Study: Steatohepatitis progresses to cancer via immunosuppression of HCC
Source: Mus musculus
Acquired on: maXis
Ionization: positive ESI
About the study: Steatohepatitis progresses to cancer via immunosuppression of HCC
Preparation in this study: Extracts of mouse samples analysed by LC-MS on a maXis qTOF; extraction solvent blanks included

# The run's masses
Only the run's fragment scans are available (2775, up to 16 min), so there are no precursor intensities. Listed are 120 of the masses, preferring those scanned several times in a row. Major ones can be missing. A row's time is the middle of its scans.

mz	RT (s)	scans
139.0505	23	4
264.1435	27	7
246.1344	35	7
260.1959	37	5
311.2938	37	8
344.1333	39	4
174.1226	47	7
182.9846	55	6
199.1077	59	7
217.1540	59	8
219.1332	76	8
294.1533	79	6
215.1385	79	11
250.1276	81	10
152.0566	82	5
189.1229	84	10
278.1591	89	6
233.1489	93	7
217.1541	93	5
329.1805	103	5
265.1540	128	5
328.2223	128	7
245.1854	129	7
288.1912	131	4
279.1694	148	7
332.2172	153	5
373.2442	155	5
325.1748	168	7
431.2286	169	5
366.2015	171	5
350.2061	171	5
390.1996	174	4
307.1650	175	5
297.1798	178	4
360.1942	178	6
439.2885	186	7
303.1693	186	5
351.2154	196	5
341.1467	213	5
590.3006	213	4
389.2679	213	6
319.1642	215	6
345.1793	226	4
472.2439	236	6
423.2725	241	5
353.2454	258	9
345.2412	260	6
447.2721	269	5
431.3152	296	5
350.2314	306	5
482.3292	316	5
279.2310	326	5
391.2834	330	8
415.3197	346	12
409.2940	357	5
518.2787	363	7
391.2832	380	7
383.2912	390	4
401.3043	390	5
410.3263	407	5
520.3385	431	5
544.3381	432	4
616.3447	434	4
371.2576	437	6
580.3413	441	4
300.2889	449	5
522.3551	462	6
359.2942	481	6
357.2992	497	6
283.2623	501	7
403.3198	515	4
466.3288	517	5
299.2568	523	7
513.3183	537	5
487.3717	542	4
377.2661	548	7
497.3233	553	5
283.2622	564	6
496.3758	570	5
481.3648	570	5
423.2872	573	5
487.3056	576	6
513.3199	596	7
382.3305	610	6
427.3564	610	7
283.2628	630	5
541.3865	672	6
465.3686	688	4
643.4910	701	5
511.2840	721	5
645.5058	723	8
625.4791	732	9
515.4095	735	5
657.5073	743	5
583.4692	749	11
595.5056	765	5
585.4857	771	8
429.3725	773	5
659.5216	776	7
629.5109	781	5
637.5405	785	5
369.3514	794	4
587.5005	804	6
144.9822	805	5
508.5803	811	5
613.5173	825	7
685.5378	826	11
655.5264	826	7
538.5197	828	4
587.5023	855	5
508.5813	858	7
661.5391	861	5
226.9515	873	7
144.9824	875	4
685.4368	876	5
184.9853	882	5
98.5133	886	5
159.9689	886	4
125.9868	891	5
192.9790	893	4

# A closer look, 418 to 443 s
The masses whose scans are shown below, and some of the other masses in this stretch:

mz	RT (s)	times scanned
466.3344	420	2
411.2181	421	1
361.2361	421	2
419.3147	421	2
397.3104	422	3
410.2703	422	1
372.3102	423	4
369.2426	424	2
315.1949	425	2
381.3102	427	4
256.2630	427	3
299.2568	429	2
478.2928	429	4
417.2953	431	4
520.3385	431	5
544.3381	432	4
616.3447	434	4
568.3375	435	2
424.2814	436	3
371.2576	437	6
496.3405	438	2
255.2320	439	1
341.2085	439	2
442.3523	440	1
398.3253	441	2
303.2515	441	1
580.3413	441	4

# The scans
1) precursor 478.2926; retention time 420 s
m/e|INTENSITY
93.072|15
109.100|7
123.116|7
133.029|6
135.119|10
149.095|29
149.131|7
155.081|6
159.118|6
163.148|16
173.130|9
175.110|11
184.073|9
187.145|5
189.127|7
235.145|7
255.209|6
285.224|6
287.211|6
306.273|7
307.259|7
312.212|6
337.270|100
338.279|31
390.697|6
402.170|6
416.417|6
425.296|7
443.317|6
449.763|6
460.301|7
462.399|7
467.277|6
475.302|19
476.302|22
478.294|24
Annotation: Ion formula C23H45NO7P+; adduct and structure open.

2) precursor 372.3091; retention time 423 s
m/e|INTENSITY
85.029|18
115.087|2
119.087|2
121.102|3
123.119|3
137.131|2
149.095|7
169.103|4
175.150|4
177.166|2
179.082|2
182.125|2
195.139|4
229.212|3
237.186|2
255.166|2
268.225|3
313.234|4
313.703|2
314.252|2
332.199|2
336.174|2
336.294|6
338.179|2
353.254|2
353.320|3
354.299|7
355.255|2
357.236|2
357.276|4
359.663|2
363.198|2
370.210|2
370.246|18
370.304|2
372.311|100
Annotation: Ion formula C21H42NO4+; adduct and structure open. A better scan would help confirm this.

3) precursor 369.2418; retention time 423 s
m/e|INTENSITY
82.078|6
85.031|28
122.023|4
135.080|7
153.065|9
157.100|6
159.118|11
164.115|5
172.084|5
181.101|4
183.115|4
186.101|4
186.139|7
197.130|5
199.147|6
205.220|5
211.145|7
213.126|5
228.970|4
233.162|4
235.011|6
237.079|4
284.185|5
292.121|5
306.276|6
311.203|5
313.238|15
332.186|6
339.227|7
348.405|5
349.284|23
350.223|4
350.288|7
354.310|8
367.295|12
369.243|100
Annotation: Ion formula probably C24H33O3+.

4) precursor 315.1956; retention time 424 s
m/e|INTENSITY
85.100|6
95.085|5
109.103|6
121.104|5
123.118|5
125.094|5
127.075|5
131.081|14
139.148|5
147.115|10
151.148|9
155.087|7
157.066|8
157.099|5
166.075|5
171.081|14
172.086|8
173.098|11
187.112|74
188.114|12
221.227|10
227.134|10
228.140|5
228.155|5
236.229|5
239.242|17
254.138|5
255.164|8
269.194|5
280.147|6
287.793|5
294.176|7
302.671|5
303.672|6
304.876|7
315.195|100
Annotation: [M+H]+ of C20H26O3; a weak lead is CC(C)c1ccc2c(c1)C(=O)CC1C(C)(C(=O)O)CCCC21C or something close to it.

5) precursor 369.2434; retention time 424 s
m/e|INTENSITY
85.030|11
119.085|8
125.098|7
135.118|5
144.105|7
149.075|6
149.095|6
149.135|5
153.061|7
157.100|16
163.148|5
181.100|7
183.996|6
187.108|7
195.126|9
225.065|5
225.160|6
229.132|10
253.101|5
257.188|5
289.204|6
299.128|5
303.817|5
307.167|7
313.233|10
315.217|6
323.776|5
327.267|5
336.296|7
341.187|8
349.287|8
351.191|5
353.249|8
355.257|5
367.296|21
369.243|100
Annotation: Small ions: 163.148 C12H19+, 119.085 C9H11+.

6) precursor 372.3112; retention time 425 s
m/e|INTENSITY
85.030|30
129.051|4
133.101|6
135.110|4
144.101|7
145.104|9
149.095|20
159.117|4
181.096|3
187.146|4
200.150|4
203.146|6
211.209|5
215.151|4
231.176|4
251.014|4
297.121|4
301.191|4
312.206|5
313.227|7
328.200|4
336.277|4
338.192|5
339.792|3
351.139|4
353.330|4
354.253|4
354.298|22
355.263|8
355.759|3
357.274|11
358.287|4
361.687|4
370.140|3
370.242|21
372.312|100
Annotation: Ion formula C21H42NO4+; adduct and structure open. A better scan would help confirm this.

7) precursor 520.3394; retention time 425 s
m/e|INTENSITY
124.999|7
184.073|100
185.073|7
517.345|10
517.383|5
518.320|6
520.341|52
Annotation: A weak lead: LPC 18:2, C26H50NO7P, [M+H]+. A better scan would help confirm this. Confidence 0.54.
Annotated peaks:
  520.341 = precursor
  184.073 = C5H15NO4P+

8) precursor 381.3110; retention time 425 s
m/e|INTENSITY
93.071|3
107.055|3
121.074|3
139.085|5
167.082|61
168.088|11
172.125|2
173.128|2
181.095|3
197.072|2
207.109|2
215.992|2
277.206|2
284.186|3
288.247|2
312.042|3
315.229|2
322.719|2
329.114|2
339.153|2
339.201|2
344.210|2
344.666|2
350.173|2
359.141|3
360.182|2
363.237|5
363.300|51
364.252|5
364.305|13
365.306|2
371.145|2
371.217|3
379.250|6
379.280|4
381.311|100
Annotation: Ion formula probably C22H41N2O3+. Confidence 0.59.
Annotated peaks:
  381.311 = precursor
  363.300 = C22H39N2O2+
  167.082 = C8H11N2O2+
  93.071 = C7H9+

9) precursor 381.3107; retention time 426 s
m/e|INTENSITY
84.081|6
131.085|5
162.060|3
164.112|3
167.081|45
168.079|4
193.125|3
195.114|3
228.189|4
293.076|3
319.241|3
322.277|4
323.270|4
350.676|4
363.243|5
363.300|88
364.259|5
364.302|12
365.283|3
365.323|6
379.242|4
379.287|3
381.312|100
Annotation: Ion formula probably C22H41N2O3+. Confidence 0.87.
Annotated peaks:
  381.312 = precursor
  363.300 = C22H39N2O2+
  323.270 = C19H35N2O2+
  167.081 = C8H11N2O2+
  131.085 = C10H11+
  84.081 = C5H10N+

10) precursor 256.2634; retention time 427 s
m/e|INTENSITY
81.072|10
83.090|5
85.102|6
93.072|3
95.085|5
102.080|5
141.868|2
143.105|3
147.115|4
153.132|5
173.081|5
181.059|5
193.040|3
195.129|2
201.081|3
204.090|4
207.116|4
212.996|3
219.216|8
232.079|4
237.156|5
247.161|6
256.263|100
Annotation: Ion formula probably C16H34NO+. This spectrum alone may not be enough to confirm it.

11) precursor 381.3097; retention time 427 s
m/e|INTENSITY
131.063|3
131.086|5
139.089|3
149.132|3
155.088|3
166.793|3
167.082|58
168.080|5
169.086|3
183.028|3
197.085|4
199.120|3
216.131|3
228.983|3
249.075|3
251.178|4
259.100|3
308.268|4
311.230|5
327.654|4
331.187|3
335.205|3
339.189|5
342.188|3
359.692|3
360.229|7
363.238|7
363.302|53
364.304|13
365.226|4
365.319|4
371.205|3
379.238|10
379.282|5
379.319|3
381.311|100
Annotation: Ion formula probably C22H41N2O3+. Confidence 0.57.
Annotated peaks:
  381.311 = precursor
  363.302 = C22H39N2O2+
  168.080 = C12H10N+
  167.082 = C8H11N2O2+
  149.132 = C11H17+
  131.086 = C10H11+

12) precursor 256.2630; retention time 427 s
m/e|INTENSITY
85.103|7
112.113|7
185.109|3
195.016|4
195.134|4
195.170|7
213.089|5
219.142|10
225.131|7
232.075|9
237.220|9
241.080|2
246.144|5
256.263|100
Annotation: Ion formula probably C16H34NO+. May be an in-source fragment.

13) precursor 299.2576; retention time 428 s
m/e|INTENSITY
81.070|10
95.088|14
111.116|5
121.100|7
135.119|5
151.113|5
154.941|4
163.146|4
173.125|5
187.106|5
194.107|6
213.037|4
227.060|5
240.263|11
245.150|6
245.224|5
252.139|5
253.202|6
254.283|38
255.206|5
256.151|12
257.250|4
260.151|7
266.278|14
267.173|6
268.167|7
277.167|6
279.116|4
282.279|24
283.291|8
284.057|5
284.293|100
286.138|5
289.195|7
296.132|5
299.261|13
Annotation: Ion formula probably C18H35O3+. Some main peaks are unassigned, so the spectrum may be mixed.

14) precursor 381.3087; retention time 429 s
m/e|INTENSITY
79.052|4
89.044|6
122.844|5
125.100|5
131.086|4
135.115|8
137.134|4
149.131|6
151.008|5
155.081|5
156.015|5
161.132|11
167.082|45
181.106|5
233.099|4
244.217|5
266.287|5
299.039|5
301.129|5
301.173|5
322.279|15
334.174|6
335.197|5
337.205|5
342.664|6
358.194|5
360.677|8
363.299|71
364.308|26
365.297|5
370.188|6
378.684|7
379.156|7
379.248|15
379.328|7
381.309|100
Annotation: Ranked ion formulas (unconfirmed): C22H41N2O3+, score 0.81. The first would be C22H40N2O3 as [M+H]+. If C22H41N2O3+: peaks explained: 363.299 C22H39N2O2+, 167.082 C8H11N2O2+, 161.132 C12H17+, 155.081 C7H11N2O2+, 137.134 C10H17+, 131.086 C10H11+. Mass differences fit H2O to 363.299.

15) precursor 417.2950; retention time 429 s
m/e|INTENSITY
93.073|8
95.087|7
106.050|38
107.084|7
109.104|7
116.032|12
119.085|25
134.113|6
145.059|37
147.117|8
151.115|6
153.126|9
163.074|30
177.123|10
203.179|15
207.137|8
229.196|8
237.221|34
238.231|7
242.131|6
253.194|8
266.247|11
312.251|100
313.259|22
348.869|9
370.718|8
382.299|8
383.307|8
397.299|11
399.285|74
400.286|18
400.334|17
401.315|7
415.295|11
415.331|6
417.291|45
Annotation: Ion formula probably C21H41N2O6+.

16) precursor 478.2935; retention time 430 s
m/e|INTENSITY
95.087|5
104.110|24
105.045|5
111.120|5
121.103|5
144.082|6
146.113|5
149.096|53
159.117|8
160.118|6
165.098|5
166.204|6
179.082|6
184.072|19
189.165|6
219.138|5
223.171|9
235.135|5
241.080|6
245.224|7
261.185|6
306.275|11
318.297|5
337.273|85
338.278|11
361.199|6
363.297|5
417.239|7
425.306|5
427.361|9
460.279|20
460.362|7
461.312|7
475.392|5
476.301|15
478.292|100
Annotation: Ion formula probably C23H45NO7P+. Confidence 0.75. Class: Glycerophospholipids.
Annotated peaks:
  478.292 = precursor
  417.239 = C21H38O6P+
  337.273 = C21H37O3+
  261.185 = C17H25O2+
  223.171 = C14H23O2+
  219.138 = C14H19O2+
  189.165 = C14H21+
  159.117 = C12H15+
  149.096 = C10H13O+
  144.082 = C10H10N+

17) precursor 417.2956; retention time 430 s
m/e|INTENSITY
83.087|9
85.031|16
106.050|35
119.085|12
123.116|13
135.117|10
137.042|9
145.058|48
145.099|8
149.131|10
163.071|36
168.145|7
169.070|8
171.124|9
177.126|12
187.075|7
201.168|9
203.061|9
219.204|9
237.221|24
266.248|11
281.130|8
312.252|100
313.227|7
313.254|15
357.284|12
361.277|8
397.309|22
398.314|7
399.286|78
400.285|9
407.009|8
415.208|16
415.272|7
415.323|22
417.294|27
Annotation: Ion formula probably C21H41N2O6+. Confidence 0.52.
Annotated peaks:
  417.294 = precursor
  399.286 = C21H39N2O5+
  313.227 = C20H29N2O+
  312.252 = C18H34NO3+
  266.248 = C17H32NO+
  237.221 = C16H29O+
  187.075 = C12H11O2+
  169.070 = C5H13O6+
  163.071 = C5H11N2O4+
  135.117 = C10H15+
  106.050 = C3H8NO3+

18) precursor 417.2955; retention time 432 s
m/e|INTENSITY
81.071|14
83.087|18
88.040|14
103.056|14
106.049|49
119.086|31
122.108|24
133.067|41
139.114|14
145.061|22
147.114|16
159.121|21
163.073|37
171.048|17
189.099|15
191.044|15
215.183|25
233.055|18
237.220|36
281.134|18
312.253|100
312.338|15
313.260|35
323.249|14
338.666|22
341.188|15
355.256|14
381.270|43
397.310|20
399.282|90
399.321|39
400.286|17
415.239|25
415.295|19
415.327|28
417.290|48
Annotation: Ion formula probably C21H41N2O6+.

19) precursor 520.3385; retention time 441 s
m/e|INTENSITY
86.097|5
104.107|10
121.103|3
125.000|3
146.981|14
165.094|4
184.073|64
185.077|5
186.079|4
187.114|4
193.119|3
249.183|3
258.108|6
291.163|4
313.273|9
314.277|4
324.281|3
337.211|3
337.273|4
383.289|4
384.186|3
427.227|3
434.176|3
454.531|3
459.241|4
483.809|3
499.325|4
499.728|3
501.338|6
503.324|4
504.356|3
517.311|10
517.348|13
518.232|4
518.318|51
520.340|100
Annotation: A weak lead: LPC 18:2, C26H50NO7P, [M+H]+.

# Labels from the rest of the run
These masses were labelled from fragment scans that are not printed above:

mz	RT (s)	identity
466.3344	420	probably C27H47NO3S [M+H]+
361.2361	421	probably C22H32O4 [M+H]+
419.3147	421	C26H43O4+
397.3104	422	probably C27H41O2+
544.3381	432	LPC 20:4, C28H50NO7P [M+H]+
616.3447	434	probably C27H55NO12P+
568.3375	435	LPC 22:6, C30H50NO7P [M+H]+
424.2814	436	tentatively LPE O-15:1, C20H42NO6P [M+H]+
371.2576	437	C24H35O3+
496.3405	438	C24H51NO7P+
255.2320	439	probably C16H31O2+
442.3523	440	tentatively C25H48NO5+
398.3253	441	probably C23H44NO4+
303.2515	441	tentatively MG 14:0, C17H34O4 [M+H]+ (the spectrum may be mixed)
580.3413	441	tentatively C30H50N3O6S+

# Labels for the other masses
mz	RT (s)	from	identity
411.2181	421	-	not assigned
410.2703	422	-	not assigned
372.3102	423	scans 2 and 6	probably C21H42NO4+
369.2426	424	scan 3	tentatively C24H33O3+
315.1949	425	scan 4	tentatively CC(C)c1ccc2c(c1)C(=O)CC1C(C)(C(=O)O)CCCC21C or an isomer, C20H26O3 [M+H]+
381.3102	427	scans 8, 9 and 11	tentatively C22H41N2O3+
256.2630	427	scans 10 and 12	tentatively C16H34NO+
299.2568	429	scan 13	tentatively C18H35O3+ (the spectrum may be mixed)
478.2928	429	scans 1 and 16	probably C23H45NO7P+
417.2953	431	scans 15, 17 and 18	tentatively C21H41N2O6+
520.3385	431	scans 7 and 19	tentatively LPC 18:2, C26H50NO7P [M+H]+
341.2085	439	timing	probably [M+K]+ of the molecule that gives 303.2515 (tentatively MG 14:0)

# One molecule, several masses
- At 441 s, 2 masses probably come from one molecule, tentatively MG 14:0 (C17H34O4): 303.2515 [M+H]+ and 341.2085 [M+K]+.